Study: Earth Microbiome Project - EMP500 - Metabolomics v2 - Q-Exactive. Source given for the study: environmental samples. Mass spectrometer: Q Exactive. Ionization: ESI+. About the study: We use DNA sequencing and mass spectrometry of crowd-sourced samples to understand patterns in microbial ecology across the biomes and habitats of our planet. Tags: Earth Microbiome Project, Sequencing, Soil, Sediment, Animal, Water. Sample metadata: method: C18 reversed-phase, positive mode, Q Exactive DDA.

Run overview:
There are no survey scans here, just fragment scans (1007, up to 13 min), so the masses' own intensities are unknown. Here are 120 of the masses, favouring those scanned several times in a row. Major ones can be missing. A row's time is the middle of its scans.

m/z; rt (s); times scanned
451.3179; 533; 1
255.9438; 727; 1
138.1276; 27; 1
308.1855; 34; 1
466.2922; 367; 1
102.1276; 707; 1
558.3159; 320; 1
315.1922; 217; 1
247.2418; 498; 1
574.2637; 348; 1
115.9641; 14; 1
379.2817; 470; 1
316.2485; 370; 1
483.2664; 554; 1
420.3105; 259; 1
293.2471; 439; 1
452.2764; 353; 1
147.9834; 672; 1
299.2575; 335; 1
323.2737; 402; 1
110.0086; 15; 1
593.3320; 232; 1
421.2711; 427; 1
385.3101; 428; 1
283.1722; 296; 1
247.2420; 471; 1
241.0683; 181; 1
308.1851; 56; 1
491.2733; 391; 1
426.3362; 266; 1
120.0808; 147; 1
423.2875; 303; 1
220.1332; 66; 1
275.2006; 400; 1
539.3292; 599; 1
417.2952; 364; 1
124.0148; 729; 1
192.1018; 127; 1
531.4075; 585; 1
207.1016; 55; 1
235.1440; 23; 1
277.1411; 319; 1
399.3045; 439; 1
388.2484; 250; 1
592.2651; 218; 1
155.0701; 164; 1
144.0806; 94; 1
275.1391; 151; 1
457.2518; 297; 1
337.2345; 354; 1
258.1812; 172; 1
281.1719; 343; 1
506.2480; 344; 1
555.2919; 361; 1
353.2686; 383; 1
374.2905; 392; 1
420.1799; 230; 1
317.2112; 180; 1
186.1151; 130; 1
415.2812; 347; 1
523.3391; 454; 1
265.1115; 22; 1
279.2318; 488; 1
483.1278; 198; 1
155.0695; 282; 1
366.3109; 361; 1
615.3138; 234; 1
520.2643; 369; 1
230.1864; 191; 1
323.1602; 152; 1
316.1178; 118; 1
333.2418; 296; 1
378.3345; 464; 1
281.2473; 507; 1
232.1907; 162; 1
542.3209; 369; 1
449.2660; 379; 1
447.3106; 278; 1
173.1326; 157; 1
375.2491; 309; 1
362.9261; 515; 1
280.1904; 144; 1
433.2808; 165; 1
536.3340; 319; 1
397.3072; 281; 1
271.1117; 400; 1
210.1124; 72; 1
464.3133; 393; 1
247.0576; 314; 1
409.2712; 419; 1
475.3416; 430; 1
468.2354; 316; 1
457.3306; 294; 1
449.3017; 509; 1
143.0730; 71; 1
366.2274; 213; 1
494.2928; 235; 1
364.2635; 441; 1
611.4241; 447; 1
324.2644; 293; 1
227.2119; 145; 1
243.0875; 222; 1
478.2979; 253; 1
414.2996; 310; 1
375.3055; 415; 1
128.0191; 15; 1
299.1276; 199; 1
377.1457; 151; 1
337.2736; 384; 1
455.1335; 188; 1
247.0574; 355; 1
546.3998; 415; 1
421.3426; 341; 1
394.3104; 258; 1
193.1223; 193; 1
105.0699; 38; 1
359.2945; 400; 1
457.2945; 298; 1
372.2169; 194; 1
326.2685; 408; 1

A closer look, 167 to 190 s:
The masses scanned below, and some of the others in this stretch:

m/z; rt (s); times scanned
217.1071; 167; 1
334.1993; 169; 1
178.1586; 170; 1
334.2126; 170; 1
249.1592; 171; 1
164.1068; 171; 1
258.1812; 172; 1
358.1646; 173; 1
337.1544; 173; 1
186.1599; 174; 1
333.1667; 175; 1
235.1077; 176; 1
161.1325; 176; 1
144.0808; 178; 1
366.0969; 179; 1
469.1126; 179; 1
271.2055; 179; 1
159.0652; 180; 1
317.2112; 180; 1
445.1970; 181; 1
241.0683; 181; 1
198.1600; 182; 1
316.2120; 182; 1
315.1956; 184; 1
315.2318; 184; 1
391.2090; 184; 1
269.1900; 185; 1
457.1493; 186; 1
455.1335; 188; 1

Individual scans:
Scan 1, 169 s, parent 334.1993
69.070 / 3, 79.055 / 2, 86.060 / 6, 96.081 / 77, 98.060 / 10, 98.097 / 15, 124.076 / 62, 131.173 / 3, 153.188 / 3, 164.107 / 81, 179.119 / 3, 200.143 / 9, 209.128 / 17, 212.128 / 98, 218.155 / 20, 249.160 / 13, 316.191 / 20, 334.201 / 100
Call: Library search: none. Tentative formulas, best first: C17H29NNaO4+, score 0.13. Small ions: 164.107 C10H14NO+, 124.076 C7H10NO+, 98.097 C6H12N+, 98.060 C5H8NO+, 96.081 C6H10N+, 86.060 C4H8NO+.

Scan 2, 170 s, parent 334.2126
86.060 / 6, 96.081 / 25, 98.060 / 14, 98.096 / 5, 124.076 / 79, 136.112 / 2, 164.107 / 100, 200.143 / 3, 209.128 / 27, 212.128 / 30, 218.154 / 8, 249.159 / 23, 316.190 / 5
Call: C18H28N3O3+; most likely C18H27N3O3 as [M+H]+. No structure assigned.
Candidates for C18H27N3O3 [M+H]+, with the chance of each: O=C1CCCN1C=CCC(CCN1CCCC1=O)N1CCCC1=O (in silico) 0.07; O=C1CCCN1C1CC(N2CCCC2=O)CC(N2CCCC2=O)C1 (in silico) 0.03; other 0.90
Peaks: 249.159: C14H21N2O2+; 218.154: C14H20NO+; 212.128: C11H18NO3+; 209.128: C11H17N2O2+; 164.107: C10H14NO+; 124.076: C7H10NO+; 98.096: C6H12N+; 98.060: C5H8NO+; 96.081: C6H10N+; 86.060: C4H8NO+

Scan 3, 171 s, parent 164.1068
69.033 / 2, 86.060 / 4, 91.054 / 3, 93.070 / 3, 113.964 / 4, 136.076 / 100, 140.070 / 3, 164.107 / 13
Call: Ion formula C10H14NO+; adduct and structure open.
Peaks: 164.107: C10H14NO+ precursor; 136.076: C8H10NO+; 86.060: C4H8NO+

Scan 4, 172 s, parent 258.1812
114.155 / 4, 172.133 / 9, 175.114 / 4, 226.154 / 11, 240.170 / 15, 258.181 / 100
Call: Tentative composition C12H24N3O3+.
Peaks: 258.181: C12H24N3O3+ precursor; 240.170: C12H22N3O2+; 226.154: C11H20N3O2+; 172.133: C9H18NO2+

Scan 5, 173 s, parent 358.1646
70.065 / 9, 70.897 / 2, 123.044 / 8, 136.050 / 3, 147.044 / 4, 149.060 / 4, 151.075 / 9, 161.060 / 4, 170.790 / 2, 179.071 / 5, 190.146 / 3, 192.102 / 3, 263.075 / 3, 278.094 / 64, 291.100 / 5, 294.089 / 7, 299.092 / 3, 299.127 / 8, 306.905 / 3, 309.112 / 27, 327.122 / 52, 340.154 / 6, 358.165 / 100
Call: Ion formula C20H24NO5+; adduct and structure open.
Peaks: 358.165: C20H24NO5+ precursor; 340.154: C20H22NO4+; 327.122: C19H19O5+; 309.112: C19H17O4+; 299.127: C18H19O4+; 294.089: C18H14O4+•; 278.094: C18H14O3+•; 192.102: C11H14NO2+; 179.071: C10H11O3+; 161.060: C10H9O2+; 151.075: C9H11O2+; 149.060: C9H9O2+; 147.044: C9H7O2+; 123.044: C7H7O2+; 70.065: C4H8N+

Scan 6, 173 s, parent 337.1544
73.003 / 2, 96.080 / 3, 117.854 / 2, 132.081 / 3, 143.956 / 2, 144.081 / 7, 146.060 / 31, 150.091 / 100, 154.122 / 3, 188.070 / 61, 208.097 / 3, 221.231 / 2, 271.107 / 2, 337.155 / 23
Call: C20H21N2O3+; most likely C20H20N2O3 as [M+H]+. No structure assigned.
Peaks: 337.155: C20H21N2O3+ precursor; 188.070: C11H10NO2+; 150.091: C9H12NO+; 146.060: C9H8NO+; 144.081: C10H10N+

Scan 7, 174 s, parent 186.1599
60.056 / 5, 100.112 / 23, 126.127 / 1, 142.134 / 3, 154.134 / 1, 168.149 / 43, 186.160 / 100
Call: C9H20N3O+; most likely C9H19N3O as [M+H]+. No structure assigned.
Candidates for C9H19N3O [M+H]+, with the chance of each: CCCCCC1CC(O)NC(=N)N1 (in silico) 0.14; other 0.86
Peaks: 186.160: C9H20N3O+ precursor; 168.149: C9H18N3+; 142.134: C7H16N3+; 100.112: C6H14N+

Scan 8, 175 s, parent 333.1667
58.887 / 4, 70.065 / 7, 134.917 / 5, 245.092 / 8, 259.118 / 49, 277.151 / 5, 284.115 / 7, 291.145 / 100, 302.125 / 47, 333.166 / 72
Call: Tentative composition C15H21N6O3+. This scan alone may not settle the call.
Peaks: 333.166: C15H21N6O3+ precursor; 302.125: C14H16N5O3+; 291.145: C14H19N4O3+; 259.118: C13H15N4O2+; 245.092: C13H13N2O3+; 70.065: C4H8N+

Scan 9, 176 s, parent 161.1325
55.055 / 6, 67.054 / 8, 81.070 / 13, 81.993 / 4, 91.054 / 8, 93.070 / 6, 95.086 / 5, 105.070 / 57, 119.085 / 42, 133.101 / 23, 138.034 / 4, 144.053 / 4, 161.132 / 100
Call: Ion formula C12H17+; adduct and structure open.
Peaks: 161.132: C12H17+ precursor; 133.101: C10H13+; 119.085: C9H11+; 105.070: C8H9+; 95.086: C7H11+; 93.070: C7H9+; 91.054: C7H7+; 81.070: C6H9+; 67.054: C5H7+; 55.055: C4H7+

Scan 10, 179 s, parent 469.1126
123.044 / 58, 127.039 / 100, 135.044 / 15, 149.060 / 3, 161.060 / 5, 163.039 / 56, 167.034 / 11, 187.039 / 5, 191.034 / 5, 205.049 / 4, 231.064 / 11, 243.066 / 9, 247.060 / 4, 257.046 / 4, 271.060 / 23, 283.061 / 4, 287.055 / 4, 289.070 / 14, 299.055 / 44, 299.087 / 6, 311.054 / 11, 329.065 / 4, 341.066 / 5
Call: C24H21O10+; most likely C24H20O10 as [M+H]+. No structure assigned. Class: Flavonoids.
Peaks: 341.066: C18H13O7+; 329.065: C17H13O7+; 311.054: C17H11O6+; 299.055: C16H11O6+; 289.070: C15H13O6+; 271.060: C15H11O5+; 247.060: C13H11O5+; 243.066: C14H11O4+; 231.064: C13H11O4+; 205.049: C11H9O4+; 191.034: C10H7O4+; 187.039: C11H7O3+; 167.034: C8H7O4+; 163.039: C9H7O3+; 161.060: C10H9O2+; 135.044: C8H7O2+; 127.039: C6H7O3+; 123.044: C7H7O2+

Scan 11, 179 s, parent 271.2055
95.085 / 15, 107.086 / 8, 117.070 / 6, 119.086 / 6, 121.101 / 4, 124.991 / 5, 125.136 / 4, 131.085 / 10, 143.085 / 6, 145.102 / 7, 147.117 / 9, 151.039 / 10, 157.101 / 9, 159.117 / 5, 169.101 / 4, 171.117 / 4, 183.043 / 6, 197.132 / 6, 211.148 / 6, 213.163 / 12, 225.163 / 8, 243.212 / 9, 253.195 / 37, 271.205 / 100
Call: Ion formula C19H27O+; adduct and structure open.
Peaks: 271.205: C19H27O+ precursor; 253.195: C19H25+; 225.163: C17H21+; 213.163: C16H21+; 211.148: C16H19+; 197.132: C15H17+; 171.117: C13H15+; 169.101: C13H13+; 159.117: C12H15+; 157.101: C12H13+; 147.117: C11H15+; 145.102: C11H13+; 143.085: C11H11+; 131.085: C10H11+; 121.101: C9H13+; 119.086: C9H11+; 117.070: C9H9+; 107.086: C8H11+; 95.085: C7H11+

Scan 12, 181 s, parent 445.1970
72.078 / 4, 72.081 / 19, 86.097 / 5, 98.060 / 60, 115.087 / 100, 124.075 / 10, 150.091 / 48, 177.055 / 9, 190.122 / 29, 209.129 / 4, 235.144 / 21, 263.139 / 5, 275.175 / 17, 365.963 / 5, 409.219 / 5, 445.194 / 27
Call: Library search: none. Tentative formulas, best first: C23H29N2O7+, score 0.79. The first would be C23H28N2O7 as [M+H]+. Assuming C23H29N2O7+: assigned product ions: 275.175 C16H23N2O2+, 263.139 C14H19N2O3+, 235.144 C13H19N2O2+, 209.129 C11H17N2O2+, 190.122 C12H16NO+, 177.055 C10H9O3+, 150.091 C9H12NO+, 124.075 C7H10NO+, 115.087 C5H11N2O+, 98.060 C5H8NO+, 86.097 C5H12N+, 72.081 C4H10N+.

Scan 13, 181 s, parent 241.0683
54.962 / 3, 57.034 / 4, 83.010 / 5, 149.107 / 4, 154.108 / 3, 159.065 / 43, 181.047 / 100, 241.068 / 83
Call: triacetin, CC(=O)OCC(COC(C)=O)OC(C)=O; C9H14O6, [M+Na]+. No standard was run.
Candidates for C9H14O6 [M+Na]+, with the chance of each: triacetin, CC(=O)OCC(COC(C)=O)OC(C)=O 0.90; other 0.10
Peaks: 241.068: C9H14NaO6+ precursor; 181.047: C7H10NaO4+; 159.065: C7H11O4+; 83.010: C2H4NaO2+; 57.034: C3H5O+

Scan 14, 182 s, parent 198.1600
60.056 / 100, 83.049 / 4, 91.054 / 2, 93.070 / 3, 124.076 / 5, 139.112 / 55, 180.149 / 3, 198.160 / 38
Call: Tentative composition C10H20N3O+.
Peaks: 198.160: C10H20N3O+ precursor; 139.112: C9H15O+; 124.076: C7H10NO+

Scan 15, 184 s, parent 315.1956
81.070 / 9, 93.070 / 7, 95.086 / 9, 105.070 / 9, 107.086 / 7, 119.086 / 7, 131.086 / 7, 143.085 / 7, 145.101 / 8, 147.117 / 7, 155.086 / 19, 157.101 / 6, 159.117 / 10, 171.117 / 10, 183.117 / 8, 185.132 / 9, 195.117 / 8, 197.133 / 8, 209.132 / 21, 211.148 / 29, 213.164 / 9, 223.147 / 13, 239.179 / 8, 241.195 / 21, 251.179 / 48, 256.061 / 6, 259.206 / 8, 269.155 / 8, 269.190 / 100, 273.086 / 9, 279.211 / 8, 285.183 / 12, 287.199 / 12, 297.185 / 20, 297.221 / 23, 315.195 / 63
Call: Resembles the [M+H]+ spectrum of 7beta,18-Dihydroxykaurenolide (C=C1CC23CC1CCC2C1(C)CCCC2(CO)C(=O)OC(C21)C3O, m/z 333.2060); the precursor differs by -H2O. That gives C20H27O3+. The scaffold is a hypothesis.
Peaks: 315.195: C20H27O3+ precursor; 297.185: C20H25O2+; 287.199: C19H27O2+; 269.190: C19H25O+; 251.179: C19H23+; 241.195: C18H25+; 223.147: C17H19+; 211.148: C16H19+; 209.132: C16H17+; 197.133: C15H17+; 195.117: C15H15+; 185.132: C14H17+; 183.117: C14H15+; 171.117: C13H15+; 159.117: C12H15+; 157.101: C12H13+; 155.086: C12H11+; 147.117: C11H15+; 145.101: C11H13+; 143.085: C11H11+; 131.086: C10H11+; 119.086: C9H11+; 107.086: C8H11+; 105.070: C8H9+; 95.086: C7H11+; 93.070: C7H9+; 81.070: C6H9+

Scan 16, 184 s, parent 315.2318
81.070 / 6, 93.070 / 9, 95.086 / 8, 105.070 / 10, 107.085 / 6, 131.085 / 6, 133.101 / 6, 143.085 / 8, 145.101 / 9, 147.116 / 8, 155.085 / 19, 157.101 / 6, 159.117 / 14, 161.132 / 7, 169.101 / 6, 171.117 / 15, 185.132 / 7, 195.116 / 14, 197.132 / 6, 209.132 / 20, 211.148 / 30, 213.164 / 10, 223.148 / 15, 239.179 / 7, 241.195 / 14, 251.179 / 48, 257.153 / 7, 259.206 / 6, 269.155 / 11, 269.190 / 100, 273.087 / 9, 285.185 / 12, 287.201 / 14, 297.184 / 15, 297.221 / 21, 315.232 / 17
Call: Ion formula C21H31O2+; adduct and structure open.
Peaks: 315.232: C21H31O2+ precursor; 297.221: C21H29O+; 287.201: C19H27O2+; 285.185: C19H25O2+; 269.190: C19H25O+; 259.206: C18H27O+; 257.153: C17H21O2+; 251.179: C19H23+; 241.195: C18H25+; 239.179: C18H23+; 213.164: C16H21+; 211.148: C16H19+; 197.132: C15H17+; 185.132: C14H17+; 171.117: C13H15+; 169.101: C13H13+; 161.132: C12H17+; 159.117: C12H15+; 157.101: C12H13+; 155.085: C12H11+; 147.116: C11H15+; 145.101: C11H13+; 143.085: C11H11+; 133.101: C10H13+; 131.085: C10H11+; 107.085: C8H11+; 105.070: C8H9+; 95.086: C7H11+; 93.070: C7H9+; 81.070: C6H9+

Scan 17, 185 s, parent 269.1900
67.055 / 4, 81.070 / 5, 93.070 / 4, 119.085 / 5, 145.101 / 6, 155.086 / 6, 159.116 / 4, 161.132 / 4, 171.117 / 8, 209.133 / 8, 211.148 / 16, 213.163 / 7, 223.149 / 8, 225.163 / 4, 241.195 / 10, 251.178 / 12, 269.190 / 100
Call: Ion formula C19H25O+; adduct and structure open.
Peaks: 269.190: C19H25O+ precursor; 251.178: C19H23+; 241.195: C18H25+; 225.163: C17H21+; 223.149: C17H19+; 213.163: C16H21+; 211.148: C16H19+; 209.133: C16H17+; 171.117: C13H15+; 161.132: C12H17+; 159.116: C12H15+; 155.086: C12H11+; 145.101: C11H13+; 119.085: C9H11+; 93.070: C7H9+; 81.070: C6H9+; 67.055: C5H7+

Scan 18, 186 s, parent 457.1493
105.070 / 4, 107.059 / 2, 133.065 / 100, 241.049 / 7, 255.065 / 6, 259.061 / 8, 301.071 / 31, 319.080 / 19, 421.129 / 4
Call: Level 4: C24H25O9+.
Peaks: 421.129: C24H21O7+; 319.080: C16H15O7+; 301.071: C16H13O6+; 259.061: C14H11O5+; 255.065: C15H11O4+; 241.049: C14H9O4+; 133.065: C9H9O+

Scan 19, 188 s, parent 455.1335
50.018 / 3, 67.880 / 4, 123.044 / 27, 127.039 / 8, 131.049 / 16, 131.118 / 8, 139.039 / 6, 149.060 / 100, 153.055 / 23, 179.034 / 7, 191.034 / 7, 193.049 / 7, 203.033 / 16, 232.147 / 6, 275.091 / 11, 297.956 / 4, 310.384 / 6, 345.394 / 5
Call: Tentative composition C24H23O9+.
Peaks: 275.091: C15H15O5+; 203.033: C11H7O4+; 193.049: C10H9O4+; 191.034: C10H7O4+; 179.034: C9H7O4+; 153.055: C8H9O3+; 149.060: C9H9O2+; 139.039: C7H7O3+; 131.049: C9H7O+; 127.039: C6H7O3+; 123.044: C7H7O2+

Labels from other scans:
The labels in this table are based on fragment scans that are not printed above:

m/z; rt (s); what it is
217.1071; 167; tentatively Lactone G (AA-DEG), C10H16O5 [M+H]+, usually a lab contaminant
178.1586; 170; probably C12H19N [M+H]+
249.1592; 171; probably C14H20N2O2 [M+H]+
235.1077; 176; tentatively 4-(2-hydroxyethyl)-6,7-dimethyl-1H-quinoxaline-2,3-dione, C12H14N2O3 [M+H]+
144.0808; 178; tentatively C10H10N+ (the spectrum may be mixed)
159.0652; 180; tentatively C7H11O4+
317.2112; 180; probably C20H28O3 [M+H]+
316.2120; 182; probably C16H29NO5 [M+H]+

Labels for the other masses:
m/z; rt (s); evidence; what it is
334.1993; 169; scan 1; unknown
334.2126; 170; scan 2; probably C18H27N3O3 [M+H]+
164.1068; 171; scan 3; C10H14NO+
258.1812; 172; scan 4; tentatively C12H24N3O3+
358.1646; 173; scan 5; C20H24NO5+
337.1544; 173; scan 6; probably C20H20N2O3 [M+H]+
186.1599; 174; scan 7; probably C9H19N3O [M+H]+
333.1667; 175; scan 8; tentatively C15H21N6O3+
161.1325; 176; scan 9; C12H17+
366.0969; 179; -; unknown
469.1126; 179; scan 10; probably C24H20O10 [M+H]+
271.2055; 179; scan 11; C19H27O+
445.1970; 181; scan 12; unknown
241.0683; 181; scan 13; triacetin, C9H14O6 [M+Na]+
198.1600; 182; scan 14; tentatively C10H20N3O+
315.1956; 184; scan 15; C20H27O3+
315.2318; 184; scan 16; C21H31O2+
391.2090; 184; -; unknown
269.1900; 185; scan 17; C19H25O+
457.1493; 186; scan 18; C24H25O9+
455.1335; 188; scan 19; tentatively C24H23O9+